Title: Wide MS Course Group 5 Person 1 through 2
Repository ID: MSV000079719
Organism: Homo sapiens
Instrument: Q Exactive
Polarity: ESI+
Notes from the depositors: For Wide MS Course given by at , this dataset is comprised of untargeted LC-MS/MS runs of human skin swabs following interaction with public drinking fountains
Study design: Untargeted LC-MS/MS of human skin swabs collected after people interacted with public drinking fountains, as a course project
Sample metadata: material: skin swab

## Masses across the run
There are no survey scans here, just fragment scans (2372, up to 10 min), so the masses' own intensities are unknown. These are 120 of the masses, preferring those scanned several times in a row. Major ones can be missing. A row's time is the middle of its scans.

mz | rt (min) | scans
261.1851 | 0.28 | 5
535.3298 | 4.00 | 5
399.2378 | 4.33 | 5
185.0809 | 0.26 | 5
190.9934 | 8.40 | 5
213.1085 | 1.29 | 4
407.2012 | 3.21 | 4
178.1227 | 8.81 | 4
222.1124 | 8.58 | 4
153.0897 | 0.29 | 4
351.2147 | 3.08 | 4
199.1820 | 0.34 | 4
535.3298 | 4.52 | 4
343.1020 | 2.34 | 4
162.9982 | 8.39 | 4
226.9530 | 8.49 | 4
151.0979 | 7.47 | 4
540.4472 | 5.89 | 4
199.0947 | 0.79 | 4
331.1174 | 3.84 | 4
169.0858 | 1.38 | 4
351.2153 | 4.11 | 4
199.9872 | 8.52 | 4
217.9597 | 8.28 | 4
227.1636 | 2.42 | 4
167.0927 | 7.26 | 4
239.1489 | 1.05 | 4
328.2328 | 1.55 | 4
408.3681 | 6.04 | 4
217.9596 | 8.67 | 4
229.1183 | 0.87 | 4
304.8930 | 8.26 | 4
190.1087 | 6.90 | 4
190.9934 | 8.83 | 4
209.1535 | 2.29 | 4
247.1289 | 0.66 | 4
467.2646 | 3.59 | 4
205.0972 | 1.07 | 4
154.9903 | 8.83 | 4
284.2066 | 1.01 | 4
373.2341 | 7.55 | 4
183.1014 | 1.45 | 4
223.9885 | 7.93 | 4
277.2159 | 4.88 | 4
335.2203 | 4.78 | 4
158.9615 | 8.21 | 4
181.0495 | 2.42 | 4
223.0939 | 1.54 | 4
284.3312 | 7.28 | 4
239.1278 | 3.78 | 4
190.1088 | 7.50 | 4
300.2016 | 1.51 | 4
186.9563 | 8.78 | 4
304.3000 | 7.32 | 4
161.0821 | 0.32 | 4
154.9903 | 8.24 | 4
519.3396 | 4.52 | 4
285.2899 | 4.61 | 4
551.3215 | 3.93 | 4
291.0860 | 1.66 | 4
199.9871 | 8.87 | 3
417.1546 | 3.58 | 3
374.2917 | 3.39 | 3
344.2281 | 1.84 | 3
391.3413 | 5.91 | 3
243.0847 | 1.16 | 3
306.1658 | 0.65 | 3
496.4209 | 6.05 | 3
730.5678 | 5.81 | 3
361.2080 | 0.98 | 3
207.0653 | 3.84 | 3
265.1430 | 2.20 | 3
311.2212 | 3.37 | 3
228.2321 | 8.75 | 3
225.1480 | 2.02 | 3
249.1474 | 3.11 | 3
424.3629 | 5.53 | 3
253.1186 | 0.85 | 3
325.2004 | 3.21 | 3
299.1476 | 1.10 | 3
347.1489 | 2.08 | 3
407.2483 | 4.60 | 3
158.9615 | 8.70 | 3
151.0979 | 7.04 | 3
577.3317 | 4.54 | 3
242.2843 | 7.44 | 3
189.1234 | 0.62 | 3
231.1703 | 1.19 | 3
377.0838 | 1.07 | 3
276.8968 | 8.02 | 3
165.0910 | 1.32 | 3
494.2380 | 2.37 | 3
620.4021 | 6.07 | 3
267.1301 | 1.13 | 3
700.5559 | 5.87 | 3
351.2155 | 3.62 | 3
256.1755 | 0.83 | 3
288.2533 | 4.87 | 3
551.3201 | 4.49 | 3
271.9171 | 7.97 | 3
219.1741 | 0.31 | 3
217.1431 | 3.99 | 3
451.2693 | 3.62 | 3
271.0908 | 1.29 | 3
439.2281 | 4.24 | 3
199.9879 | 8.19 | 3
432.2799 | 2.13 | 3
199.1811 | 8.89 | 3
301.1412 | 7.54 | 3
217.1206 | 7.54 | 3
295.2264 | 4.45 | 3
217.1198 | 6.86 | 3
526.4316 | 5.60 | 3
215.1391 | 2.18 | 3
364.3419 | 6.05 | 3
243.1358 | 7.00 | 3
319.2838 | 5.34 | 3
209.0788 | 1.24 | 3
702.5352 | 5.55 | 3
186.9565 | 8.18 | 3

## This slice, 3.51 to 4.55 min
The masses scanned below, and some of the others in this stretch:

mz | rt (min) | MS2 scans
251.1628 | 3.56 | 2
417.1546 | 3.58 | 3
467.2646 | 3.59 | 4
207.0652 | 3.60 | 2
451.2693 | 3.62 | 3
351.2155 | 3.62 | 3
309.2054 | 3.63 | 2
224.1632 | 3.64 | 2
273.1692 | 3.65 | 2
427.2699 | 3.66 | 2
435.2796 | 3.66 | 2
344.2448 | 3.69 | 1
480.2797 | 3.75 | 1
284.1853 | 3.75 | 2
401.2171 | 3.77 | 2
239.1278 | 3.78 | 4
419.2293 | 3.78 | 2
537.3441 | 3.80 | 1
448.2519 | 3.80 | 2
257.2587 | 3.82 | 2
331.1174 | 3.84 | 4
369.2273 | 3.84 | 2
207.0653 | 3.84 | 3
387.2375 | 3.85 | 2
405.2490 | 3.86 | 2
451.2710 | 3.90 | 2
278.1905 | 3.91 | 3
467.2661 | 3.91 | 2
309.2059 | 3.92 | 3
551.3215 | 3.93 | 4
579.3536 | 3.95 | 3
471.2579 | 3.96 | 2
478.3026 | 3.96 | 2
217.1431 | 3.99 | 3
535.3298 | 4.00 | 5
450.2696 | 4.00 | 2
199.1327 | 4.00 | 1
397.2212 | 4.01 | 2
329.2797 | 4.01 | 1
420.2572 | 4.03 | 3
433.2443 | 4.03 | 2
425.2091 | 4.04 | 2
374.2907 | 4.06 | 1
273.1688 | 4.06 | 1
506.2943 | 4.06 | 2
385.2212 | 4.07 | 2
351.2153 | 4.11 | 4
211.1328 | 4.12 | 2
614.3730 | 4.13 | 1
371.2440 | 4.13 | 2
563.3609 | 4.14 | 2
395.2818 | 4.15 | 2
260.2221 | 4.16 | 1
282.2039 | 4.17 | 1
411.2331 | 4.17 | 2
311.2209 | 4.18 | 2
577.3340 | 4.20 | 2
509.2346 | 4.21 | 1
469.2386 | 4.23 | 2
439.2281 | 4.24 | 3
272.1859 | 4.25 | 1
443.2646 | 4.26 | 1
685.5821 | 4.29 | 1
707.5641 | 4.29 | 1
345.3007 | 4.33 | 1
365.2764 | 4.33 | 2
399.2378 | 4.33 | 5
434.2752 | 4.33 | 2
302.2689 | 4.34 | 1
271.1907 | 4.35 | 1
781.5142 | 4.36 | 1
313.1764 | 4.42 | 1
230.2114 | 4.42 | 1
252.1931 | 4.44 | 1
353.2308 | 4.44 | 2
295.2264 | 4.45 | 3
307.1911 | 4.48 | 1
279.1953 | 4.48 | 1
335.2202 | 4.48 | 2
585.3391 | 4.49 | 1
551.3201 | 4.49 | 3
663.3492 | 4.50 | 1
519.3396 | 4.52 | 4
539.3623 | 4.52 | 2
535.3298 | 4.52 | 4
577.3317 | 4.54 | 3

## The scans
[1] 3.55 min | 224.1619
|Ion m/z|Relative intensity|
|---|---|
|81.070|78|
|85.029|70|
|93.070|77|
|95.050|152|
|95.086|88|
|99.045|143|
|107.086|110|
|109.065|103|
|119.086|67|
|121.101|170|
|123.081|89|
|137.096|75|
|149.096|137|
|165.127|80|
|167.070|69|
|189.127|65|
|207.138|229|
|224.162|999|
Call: Ion formula C11H23NNaO2+; adduct and structure open. Another ion of the same compound would help confirm this.
Assigned peaks: 81.070: C6H9+ | 85.029: C4H5O2+ | 93.070: C7H9+ | 95.050: C6H7O+ | 95.086: C7H11+ | 99.045: C5H7O2+ | 107.086: C8H11+ | 109.065: C7H9O+ | 119.086: C9H11+ | 121.101: C9H13+ | 123.081: C8H11O+ | 137.096: C9H13O+ | 165.127: C11H17O+ | 224.162: C11H23NNaO2+ (precursor)

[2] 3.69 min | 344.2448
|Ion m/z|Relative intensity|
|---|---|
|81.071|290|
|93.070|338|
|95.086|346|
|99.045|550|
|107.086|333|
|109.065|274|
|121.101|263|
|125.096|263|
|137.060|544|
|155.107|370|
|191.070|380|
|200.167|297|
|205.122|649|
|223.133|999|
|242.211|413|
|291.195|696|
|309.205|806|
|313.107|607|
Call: Ion formula C18H34NO5+; adduct and structure open.
Assigned peaks: 81.071: C6H9+ | 93.070: C7H9+ | 95.086: C7H11+ | 99.045: C5H7O2+ | 107.086: C8H11+ | 109.065: C7H9O+ | 121.101: C9H13+ | 125.096: C8H13O+ | 137.060: C8H9O2+ | 155.107: C9H15O2+ | 242.211: C14H28NO2+ | 291.195: C18H27O3+ loss of 2 H2O + NH3 | 309.205: C18H29O4+ loss of H2O + NH3

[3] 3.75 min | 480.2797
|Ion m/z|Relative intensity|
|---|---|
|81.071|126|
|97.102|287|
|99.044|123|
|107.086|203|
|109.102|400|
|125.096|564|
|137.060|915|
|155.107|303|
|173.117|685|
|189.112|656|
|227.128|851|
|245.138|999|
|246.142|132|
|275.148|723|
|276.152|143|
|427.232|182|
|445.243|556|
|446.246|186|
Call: Tentative composition C22H42NO10+.
Assigned peaks: 81.071: C6H9+ | 97.102: C7H13+ | 99.044: C5H7O2+ | 107.086: C8H11+ | 109.102: C8H13+ | 125.096: C8H13O+ | 137.060: C8H9O2+ | 155.107: C9H15O2+ | 173.117: C9H17O3+ | 189.112: C9H17O4+ | 227.128: C12H19O4+ | 245.138: C12H21O5+ | 275.148: C13H23O6+ | 427.232: C22H35O8+ loss of 2 H2O + NH3 | 445.243: C22H37O9+ loss of H2O + NH3

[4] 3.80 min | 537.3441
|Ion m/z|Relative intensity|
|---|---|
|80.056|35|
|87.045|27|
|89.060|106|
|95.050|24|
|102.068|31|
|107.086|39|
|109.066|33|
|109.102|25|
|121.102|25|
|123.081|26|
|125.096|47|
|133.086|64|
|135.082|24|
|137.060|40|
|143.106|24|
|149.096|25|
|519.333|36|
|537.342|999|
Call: Losses from the precursor: H2O to 519.333. Small ions: 133.086 C6H13O3+, 123.081 C8H11O+, 121.102 C9H13+, 109.102 C8H13+, 107.086 C8H11+, 95.050 C6H7O+, 89.060 C4H9O2+, 87.045 C4H7O2+.

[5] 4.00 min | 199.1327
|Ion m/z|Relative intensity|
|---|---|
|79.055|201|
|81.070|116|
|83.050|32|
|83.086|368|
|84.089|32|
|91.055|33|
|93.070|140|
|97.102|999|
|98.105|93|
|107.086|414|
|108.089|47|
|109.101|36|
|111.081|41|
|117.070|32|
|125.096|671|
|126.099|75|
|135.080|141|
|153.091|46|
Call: Ion formula C11H19O3+; adduct and structure open.
Assigned peaks: 79.055: C6H7+ | 81.070: C6H9+ | 83.086: C6H11+ | 93.070: C7H9+ | 97.102: C7H13+ | 107.086: C8H11+ loss of C3H8O3 | 111.081: C7H11O+ loss of C4H8O2 | 125.096: C8H13O+ loss of C3H6O2 | 135.080: C9H11O+ | 153.091: C9H13O2+ loss of C2H6O
Ranked candidates for C11H20O4 [M+H-H2O]+: 30% azelaic acid monoethyl ester, CCOC(=O)CCCCCCCC(=O)O | 70% none of these

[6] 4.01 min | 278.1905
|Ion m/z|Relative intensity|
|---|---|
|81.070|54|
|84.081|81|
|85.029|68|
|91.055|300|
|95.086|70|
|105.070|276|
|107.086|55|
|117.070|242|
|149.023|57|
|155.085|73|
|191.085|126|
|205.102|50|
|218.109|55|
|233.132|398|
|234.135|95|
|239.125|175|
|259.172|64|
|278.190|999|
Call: Ion formula C20H24N+; adduct and structure open. Class: Dibenzocycloheptenes.
Assigned peaks: 81.070: C6H9+ | 84.081: C5H10N+ | 91.055: C7H7+ | 95.086: C7H11+ | 105.070: C8H9+ | 107.086: C8H11+ | 117.070: C9H9+ | 155.085: C12H11+ | 191.085: C15H11+ loss of C5H13N | 205.102: C16H13+ loss of C4H11N | 218.109: C17H14+• | 233.132: C18H17+ loss of C2H7N | 278.190: C20H24N+ (precursor)

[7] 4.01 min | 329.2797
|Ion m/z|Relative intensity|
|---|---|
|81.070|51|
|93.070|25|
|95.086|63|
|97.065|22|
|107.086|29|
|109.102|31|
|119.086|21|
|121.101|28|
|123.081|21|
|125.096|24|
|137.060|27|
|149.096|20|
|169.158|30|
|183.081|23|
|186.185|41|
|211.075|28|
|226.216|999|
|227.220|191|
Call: Ion formula C18H37N2O3+; adduct and structure open.
Assigned peaks: 81.070: C6H9+ | 95.086: C7H11+ | 186.185: C11H24NO+ | 226.216: C14H28NO+

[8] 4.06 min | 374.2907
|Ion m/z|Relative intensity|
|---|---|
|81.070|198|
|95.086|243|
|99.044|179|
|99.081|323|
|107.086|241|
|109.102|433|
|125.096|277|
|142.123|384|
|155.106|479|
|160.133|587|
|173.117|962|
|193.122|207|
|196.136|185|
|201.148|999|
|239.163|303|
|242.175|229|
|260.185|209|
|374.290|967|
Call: Tentative composition C20H40NO5+.
Assigned peaks: 81.070: C6H9+ | 95.086: C7H11+ | 99.044: C5H7O2+ | 99.081: C6H11O+ | 107.086: C8H11+ | 109.102: C8H13+ | 125.096: C8H13O+ | 142.123: C8H16NO+ | 155.106: C9H15O2+ | 160.133: C8H18NO2+ | 173.117: C9H17O3+ | 193.122: C12H17O2+ | 201.148: C11H21O3+ | 242.175: C13H24NO3+ | 260.185: C13H26NO4+ | 374.290: C20H40NO5+ (precursor)

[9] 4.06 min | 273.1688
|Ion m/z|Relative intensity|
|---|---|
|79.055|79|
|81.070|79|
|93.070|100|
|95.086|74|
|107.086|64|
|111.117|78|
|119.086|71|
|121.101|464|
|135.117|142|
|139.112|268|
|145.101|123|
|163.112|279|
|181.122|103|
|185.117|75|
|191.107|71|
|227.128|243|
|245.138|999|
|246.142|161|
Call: Ion C14H25O5+, likely [M+H]+ of C14H24O5; structure open.
Assigned peaks: 79.055: C6H7+ | 81.070: C6H9+ | 93.070: C7H9+ | 95.086: C7H11+ | 107.086: C8H11+ | 111.117: C8H15+ | 119.086: C9H11+ | 121.101: C9H13+ | 135.117: C10H15+ | 139.112: C9H15O+ | 145.101: C11H13+ | 163.112: C11H15O+ | 181.122: C11H17O2+ loss of C3H8O3 | 185.117: C10H17O3+ loss of C4H8O2 | 191.107: C12H15O2+ | 227.128: C12H19O4+ loss of C2H6O | 245.138: C12H21O5+ loss of C2H4

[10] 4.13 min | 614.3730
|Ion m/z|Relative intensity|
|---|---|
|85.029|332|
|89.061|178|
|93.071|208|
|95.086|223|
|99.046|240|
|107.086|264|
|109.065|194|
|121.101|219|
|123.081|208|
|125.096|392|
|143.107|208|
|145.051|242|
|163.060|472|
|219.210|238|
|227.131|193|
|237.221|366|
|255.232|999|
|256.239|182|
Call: Ion formula C28H56NO13+; adduct and structure open.
Assigned peaks: 85.029: C4H5O2+ | 95.086: C7H11+ | 107.086: C8H11+ | 109.065: C7H9O+ | 121.101: C9H13+ | 123.081: C8H11O+ | 125.096: C8H13O+ | 143.107: C8H15O2+ | 163.060: C6H11O5+ | 219.210: C16H27+ | 227.131: C15H17NO+• | 237.221: C16H29O+ | 255.232: C16H31O2+

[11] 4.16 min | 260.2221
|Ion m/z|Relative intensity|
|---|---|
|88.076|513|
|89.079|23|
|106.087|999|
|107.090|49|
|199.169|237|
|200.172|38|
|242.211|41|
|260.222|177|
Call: Likely N,N-bis(2-hydroxyethyl)decanamide, CCCCCCCCCC(=O)N(CCO)CCO (C14H29NO3, [M+H]+).
Assigned peaks: 88.076: C4H10NO+ | 106.087: C4H12NO2+ (*N(CCO)CCO) | 199.169: C12H23O2+ loss of C2H7NO | 242.211: C14H28NO2+ loss of H2O | 260.222: C14H30NO3+ (precursor)
Ranked candidates for C14H29NO3 [M+H]+: 77% N,N-bis(2-hydroxyethyl)decanamide, CCCCCCCCCC(=O)N(CCO)CCO | 23% none of these

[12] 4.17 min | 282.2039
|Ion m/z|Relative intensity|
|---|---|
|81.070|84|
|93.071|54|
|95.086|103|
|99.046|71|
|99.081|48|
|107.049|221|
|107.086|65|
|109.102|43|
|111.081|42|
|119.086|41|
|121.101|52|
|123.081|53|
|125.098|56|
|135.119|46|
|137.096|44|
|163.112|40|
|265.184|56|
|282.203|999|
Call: Comes out with scan 11, and together they fit one molecule, C14H29NO3, as [M+H]+ there and [M+Na]+ here. Likely N,N-bis(2-hydroxyethyl)decanamide, CCCCCCCCCC(=O)N(CCO)CCO (C14H29NO3, [M+Na]+). Class: Fatty Acyls. Another ion of the same compound would help confirm this.
Assigned peaks: 81.070: C6H9+ | 95.086: C7H11+ | 99.081: C6H11O+ | 107.049: C7H7O+ | 107.086: C8H11+ | 109.102: C8H13+ | 111.081: C7H11O+ | 119.086: C9H11+ | 121.101: C9H13+ | 123.081: C8H11O+ | 137.096: C9H13O+ | 163.112: C11H15O+ | 282.203: C14H29NNaO3+ (precursor)

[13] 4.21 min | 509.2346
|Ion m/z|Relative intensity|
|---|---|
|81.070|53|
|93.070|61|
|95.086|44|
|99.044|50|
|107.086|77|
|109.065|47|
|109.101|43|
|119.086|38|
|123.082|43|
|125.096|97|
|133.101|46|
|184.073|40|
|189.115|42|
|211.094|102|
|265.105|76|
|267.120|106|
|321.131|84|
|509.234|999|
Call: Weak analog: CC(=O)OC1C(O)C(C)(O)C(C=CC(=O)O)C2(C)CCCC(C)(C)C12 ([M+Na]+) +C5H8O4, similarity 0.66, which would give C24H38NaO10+. Small ions: 133.101 C10H13+, 125.096 C8H13O+, 119.086 C9H11+, 109.101 C8H13+, 109.065 C7H9O+, 107.086 C8H11+, 99.044 C5H7O2+, 95.086 C7H11+, 93.070 C7H9+, 81.070 C6H9+.

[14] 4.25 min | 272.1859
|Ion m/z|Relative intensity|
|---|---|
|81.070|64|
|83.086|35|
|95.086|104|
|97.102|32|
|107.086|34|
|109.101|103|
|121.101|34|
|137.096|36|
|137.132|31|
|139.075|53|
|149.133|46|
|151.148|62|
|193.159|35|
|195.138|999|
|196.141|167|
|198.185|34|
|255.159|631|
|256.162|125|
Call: Ion C14H26NO4+, likely [M+NH4]+ of C14H22O4; structure open.
Assigned peaks: 81.070: C6H9+ | 95.086: C7H11+ | 109.101: C8H13+ | 139.075: C8H11O2+ | 149.133: C11H17+ | 151.148: C11H19+ | 195.138: C12H19O2+ loss of C2H7NO2 | 255.159: C14H23O4+ loss of NH3
Ranked candidates for C14H22O4 [M+NH4]+: 17% CCC1(C(C)C)OC(=O)C(=C(C)OC(C)=O)C1C | 6% CC(C)(C)CC(C)(C)C1=CC(=O)OC1CC(=O)O | 5% CCC1(CC)OC(=O)C(=C(C)OC(C)=O)C1(C)C | 72% none of these

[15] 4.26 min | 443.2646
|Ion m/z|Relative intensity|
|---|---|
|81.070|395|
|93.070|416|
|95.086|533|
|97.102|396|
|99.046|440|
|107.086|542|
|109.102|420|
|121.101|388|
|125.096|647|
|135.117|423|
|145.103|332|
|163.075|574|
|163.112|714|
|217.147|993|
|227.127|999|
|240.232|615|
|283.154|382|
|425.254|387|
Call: Ion C23H39O8+, likely [M+H]+ of C23H38O8; structure open.
Assigned peaks: 81.070: C6H9+ | 93.070: C7H9+ | 95.086: C7H11+ | 97.102: C7H13+ | 107.086: C8H11+ | 109.102: C8H13+ | 121.101: C9H13+ | 125.096: C8H13O+ | 135.117: C10H15+ | 163.075: C10H11O2+ | 163.112: C11H15O+ | 227.127: C12H19O4+ | 283.154: C15H23O5+ | 425.254: C23H37O7+ loss of H2O

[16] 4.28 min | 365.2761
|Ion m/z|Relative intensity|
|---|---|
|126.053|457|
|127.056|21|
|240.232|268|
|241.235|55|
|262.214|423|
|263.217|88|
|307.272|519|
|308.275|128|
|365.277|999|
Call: [M+Na]+ of C19H38N2O3: Lauramidopropyl betaine, CCCCCCCCCCCC(=O)NCCC[N+](C)(C)CC(=O)[O-], or an isomer much like it. Class: Carboxylic acids and derivatives.
Assigned peaks: 126.053: C4H9NNaO2+ | 240.232: C15H30NO+ | 262.214: C15H29NNaO+ | 307.272: C17H36N2NaO+ loss of C2H2O2 | 365.277: C19H38N2NaO3+ (precursor)

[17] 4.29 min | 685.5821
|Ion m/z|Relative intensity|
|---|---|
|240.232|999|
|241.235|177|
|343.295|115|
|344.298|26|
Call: Ion formula C38H77N4O6+; adduct and structure open.
Assigned peaks: 240.232: C15H30NO+ | 343.295: C19H39N2O3+

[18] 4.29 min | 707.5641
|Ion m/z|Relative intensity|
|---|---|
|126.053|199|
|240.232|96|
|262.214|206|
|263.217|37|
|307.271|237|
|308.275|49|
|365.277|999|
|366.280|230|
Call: Comes out with scan 16, and the two masses fit one molecule, C19H38N2O3, as [M+Na]+ there and [2M+Na]+ here. So this ion is probably C38H76N4NaO6+.
Assigned peaks: 126.053: C4H9NNaO2+ | 240.232: C15H30NO+

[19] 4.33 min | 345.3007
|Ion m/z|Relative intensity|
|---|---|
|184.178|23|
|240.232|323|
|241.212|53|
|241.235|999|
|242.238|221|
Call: Tentative composition C19H39N2O3+. What was isolated is the M+2 isotope of that ion.

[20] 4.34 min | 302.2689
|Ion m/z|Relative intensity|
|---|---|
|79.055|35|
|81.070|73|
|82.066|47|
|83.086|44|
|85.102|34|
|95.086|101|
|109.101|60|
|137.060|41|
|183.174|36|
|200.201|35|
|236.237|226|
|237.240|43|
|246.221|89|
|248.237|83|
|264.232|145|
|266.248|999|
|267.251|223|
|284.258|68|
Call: Ion C17H36NO3+, likely [M+H]+ of C17H35NO3; structure open.
Assigned peaks: 81.070: C6H9+ | 82.066: C5H8N+ | 83.086: C6H11+ | 95.086: C7H11+ | 109.101: C8H13+ | 236.237: C16H30N+ | 248.237: C17H30N+ loss of 3 H2O | 266.248: C17H32NO+ loss of 2 H2O | 284.258: C17H34NO2+ loss of H2O

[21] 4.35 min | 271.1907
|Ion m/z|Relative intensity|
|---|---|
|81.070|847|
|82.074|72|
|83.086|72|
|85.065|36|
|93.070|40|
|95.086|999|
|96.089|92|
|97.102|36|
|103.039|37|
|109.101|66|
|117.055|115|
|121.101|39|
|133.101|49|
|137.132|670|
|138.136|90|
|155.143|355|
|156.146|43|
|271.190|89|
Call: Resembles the [M+H]+ spectrum of FA 12:1;O (m/z 215.1642); the precursor differs by +C3H4O. 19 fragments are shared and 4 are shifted. Formula C15H26O4, [M+H]+. The link is tentative.
Assigned peaks: 81.070: C6H9+ | 83.086: C6H11+ | 85.065: C5H9O+ | 93.070: C7H9+ | 95.086: C7H11+ | 97.102: C7H13+ | 109.101: C8H13+ | 121.101: C9H13+ | 133.101: C10H13+ | 137.132: C10H17+ | 155.143: C10H19O+ | 271.190: C15H27O4+ (precursor)

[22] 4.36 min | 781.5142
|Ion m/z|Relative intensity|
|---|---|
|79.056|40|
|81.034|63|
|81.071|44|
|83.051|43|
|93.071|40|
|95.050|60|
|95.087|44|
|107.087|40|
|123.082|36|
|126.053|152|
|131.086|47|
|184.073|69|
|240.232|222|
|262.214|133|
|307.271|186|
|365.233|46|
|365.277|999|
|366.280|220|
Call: Small ions: 95.050 C6H7O+, 81.034 C5H5O+.

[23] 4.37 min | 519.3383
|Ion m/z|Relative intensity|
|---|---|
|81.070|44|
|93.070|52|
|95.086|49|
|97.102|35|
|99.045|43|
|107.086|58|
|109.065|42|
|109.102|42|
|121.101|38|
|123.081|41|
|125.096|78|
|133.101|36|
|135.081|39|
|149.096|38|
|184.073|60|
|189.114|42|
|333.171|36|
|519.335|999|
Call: Small ions: 149.096 C10H13O+, 135.081 C9H11O+, 133.101 C10H13+, 125.096 C8H13O+, 123.081 C8H11O+, 121.101 C9H13+, 109.102 C8H13+, 109.065 C7H9O+, 107.086 C8H11+, 99.045 C5H7O2+, 97.102 C7H13+, 95.086 C7H11+, 93.070 C7H9+, 81.070 C6H9+.

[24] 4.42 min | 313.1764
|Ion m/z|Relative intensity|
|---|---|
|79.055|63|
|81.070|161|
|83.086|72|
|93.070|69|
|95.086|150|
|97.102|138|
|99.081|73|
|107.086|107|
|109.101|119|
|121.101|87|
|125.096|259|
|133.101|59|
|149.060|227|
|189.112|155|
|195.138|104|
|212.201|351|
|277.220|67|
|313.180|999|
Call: Small ions: 133.101 C10H13+, 125.096 C8H13O+, 121.101 C9H13+, 109.101 C8H13+, 107.086 C8H11+, 99.081 C6H11O+, 97.102 C7H13+, 95.086 C7H11+, 93.070 C7H9+, 83.086 C6H11+, 81.070 C6H9+, 79.055 C6H7+.

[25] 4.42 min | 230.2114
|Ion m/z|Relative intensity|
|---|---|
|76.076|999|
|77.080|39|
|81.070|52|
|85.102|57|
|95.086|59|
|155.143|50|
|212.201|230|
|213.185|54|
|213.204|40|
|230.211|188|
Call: Ion C13H28NO2+, likely [M+H]+ of C13H27NO2; structure open. Class: Fatty Acyls.
Assigned peaks: 76.076: C3H10NO+ | 81.070: C6H9+ | 85.102: C6H13+ | 95.086: C7H11+ | 155.143: C10H19O+ loss of C3H9NO | 212.201: C13H26NO+ loss of H2O | 213.185: C13H25O2+ loss of NH3 | 230.211: C13H28NO2+ (precursor)
Ranked candidates for C13H27NO2 [M+H]+: 38% N-(2-hydroxypropyl)decanamide, CCCCCCCCCC(=O)NCC(C)O | 62% none of these

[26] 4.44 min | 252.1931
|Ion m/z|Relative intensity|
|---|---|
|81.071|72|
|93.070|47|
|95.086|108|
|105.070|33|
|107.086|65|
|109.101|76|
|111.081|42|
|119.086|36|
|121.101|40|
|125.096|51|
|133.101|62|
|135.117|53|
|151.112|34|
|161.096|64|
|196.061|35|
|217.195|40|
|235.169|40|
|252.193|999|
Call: Comes out with scan 25, and together they fit one molecule, C13H27NO2, as [M+H]+ there and [M+Na]+ here. The ion is then C13H27NNaO2+.
Assigned peaks: 81.071: C6H9+ | 93.070: C7H9+ | 95.086: C7H11+ | 105.070: C8H9+ | 107.086: C8H11+ | 109.101: C8H13+ | 111.081: C7H11O+ | 119.086: C9H11+ | 121.101: C9H13+ | 125.096: C8H13O+ | 133.101: C10H13+ | 135.117: C10H15+ | 151.112: C10H15O+ | 252.193: C13H27NNaO2+ (precursor)

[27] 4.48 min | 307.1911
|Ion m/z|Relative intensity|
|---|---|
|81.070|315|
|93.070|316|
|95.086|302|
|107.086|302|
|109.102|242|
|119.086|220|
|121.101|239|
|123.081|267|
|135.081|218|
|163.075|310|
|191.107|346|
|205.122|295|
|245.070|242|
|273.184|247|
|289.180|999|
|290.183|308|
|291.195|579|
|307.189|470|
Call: Tentative composition C18H27O4+.
Assigned peaks: 81.070: C6H9+ | 93.070: C7H9+ | 95.086: C7H11+ | 107.086: C8H11+ | 109.102: C8H13+ | 119.086: C9H11+ | 121.101: C9H13+ | 123.081: C8H11O+ | 135.081: C9H11O+ | 163.075: C10H11O2+ | 191.107: C12H15O2+ | 205.122: C13H17O2+ | 289.180: C18H25O3+ loss of H2O | 307.189: C18H27O4+ (precursor)

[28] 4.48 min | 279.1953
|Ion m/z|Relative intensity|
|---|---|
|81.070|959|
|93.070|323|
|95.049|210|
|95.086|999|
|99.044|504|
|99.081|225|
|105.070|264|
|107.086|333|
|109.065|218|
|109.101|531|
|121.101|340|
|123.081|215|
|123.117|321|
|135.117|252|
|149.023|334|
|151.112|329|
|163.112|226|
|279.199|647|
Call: Ranked ion formulas (unconfirmed): C17H27O3+ 0.89. Under C17H27O3+: fragments: 163.112 C11H15O+, 151.112 C10H15O+, 135.117 C10H15+, 123.117 C9H15+, 123.081 C8H11O+, 121.101 C9H13+, 109.101 C8H13+, 109.065 C7H9O+, 107.086 C8H11+, 105.070 C8H9+, 99.081 C6H11O+, 99.044 C5H7O2+, 95.086 C7H11+, 95.049 C6H7O+, 93.070 C7H9+, 81.070 C6H9+.

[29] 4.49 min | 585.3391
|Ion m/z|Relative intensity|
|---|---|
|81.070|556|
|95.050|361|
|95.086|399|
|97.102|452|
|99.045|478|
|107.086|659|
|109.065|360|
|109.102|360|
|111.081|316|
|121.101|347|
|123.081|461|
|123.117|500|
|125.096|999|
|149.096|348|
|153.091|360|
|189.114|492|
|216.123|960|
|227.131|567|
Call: Ranked ion formulas (unconfirmed): C29H49N2O10+ 0.11. Small ions: 149.096 C10H13O+, 125.096 C8H13O+, 123.117 C9H15+, 123.081 C8H11O+, 121.101 C9H13+, 111.081 C7H11O+, 109.102 C8H13+, 109.065 C7H9O+, 107.086 C8H11+, 99.045 C5H7O2+, 97.102 C7H13+, 95.086 C7H11+, 95.050 C6H7O+, 81.070 C6H9+.

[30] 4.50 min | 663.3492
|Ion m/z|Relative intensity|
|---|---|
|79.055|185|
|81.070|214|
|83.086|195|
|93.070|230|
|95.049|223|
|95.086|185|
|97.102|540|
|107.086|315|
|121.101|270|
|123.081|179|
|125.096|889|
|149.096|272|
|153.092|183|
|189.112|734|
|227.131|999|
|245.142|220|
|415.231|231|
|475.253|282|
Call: Ranked ion formulas (unconfirmed): C34H51N2O11+ 0.08. Small ions: 149.096 C10H13O+, 125.096 C8H13O+, 123.081 C8H11O+, 121.101 C9H13+, 107.086 C8H11+, 97.102 C7H13+, 95.086 C7H11+, 95.049 C6H7O+, 93.070 C7H9+, 83.086 C6H11+, 81.070 C6H9+, 79.055 C6H7+.

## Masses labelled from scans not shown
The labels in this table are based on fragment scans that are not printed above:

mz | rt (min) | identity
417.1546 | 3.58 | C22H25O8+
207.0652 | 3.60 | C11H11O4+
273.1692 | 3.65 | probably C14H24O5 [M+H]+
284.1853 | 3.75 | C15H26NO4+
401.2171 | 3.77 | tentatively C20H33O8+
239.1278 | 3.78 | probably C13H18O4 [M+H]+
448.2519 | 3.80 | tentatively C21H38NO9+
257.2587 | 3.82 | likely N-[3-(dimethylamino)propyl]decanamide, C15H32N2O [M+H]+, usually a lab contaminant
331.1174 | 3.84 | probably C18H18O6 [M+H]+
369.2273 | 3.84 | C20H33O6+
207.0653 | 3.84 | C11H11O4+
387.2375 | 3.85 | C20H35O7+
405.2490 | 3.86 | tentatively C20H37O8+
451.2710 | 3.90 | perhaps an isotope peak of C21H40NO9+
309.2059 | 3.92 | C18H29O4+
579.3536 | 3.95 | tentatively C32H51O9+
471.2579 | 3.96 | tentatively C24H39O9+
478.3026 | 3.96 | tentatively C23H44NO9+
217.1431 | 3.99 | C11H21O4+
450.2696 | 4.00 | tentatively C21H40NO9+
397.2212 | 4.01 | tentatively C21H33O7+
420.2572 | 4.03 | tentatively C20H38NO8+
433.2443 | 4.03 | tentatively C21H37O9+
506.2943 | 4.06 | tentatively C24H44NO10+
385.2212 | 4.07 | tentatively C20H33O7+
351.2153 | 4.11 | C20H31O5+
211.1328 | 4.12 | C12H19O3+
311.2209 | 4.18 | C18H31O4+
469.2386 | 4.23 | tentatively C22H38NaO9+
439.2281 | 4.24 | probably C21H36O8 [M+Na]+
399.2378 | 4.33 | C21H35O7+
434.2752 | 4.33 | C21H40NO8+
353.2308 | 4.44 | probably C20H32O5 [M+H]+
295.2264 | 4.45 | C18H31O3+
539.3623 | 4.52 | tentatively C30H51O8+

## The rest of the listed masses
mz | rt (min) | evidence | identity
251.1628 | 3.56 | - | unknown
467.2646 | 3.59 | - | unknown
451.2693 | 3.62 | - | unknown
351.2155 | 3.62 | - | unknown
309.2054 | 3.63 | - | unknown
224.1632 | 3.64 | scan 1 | probably C11H23NNaO2+
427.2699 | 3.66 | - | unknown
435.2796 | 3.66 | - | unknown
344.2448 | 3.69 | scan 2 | C18H34NO5+
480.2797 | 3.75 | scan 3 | tentatively C22H42NO10+
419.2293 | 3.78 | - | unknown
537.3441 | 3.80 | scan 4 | unknown
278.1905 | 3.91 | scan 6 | C20H24N+
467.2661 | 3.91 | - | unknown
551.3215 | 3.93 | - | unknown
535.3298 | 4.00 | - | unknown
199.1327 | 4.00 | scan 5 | C11H19O3+
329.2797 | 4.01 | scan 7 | C18H37N2O3+
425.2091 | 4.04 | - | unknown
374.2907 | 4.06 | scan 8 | tentatively C20H40NO5+
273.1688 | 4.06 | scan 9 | probably C14H24O5 [M+H]+
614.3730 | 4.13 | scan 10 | C28H56NO13+
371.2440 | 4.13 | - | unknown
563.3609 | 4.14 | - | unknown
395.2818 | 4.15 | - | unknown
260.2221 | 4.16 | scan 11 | likely N,N-bis(2-hydroxyethyl)decanamide, C14H29NO3 [M+H]+, usually a lab contaminant
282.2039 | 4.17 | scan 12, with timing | probably [M+Na]+ of the molecule that gives 260.2221 (likely N,N-bis(2-hydroxyethyl)decanamide), usually a lab contaminant
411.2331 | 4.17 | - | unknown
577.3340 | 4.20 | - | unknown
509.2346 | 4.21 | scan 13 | unknown
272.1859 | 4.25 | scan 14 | probably C14H22O4 [M+NH4]+
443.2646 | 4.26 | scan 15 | probably C23H38O8 [M+H]+
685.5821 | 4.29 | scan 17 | C38H77N4O6+
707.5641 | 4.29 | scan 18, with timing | probably [2M+Na]+ of the molecule that gives 365.2764 (Lauramidopropyl betaine or an isomer), usually a lab contaminant
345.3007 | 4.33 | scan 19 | perhaps an isotope peak of C19H39N2O3+
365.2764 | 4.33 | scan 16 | Lauramidopropyl betaine or an isomer, C19H38N2O3 [M+Na]+, usually a lab contaminant
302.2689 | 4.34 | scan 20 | probably C17H35NO3 [M+H]+
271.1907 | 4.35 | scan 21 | probably C15H26O4 [M+H]+
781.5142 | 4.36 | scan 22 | unknown
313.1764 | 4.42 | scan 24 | unknown
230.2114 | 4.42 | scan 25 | probably C13H27NO2 [M+H]+
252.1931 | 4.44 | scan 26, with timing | probably [M+Na]+ of the molecule that gives 230.2114 (C13H27NO2)
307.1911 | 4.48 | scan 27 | tentatively C18H27O4+
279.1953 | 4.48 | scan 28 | unknown
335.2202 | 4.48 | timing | probably [M+H-H2O]+ of the molecule that gives 353.2308 (C20H32O5)
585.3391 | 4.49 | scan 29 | unknown
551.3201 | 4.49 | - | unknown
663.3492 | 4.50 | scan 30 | unknown
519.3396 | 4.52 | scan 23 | unknown
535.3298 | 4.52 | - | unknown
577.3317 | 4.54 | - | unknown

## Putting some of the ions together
- At 4.16 min, 2 masses probably come from one molecule, likely N,N-bis(2-hydroxyethyl)decanamide (C14H29NO3), usually a lab contaminant: 260.2221 [M+H]+ and 282.2039 [M+Na]+.
- At 4.33 min, 2 masses probably come from one molecule, Lauramidopropyl betaine or an isomer (C19H38N2O3), usually a lab contaminant: 365.2764 [M+Na]+ and 707.5641 [2M+Na]+.
- At 4.42 min, 2 masses probably come from one molecule, C13H27NO2: 230.2114 [M+H]+ and 252.1931 [M+Na]+.
- At 4.44 min, 2 masses probably come from one molecule, C20H32O5: 353.2308 [M+H]+ and 335.2202 [M+H-H2O]+.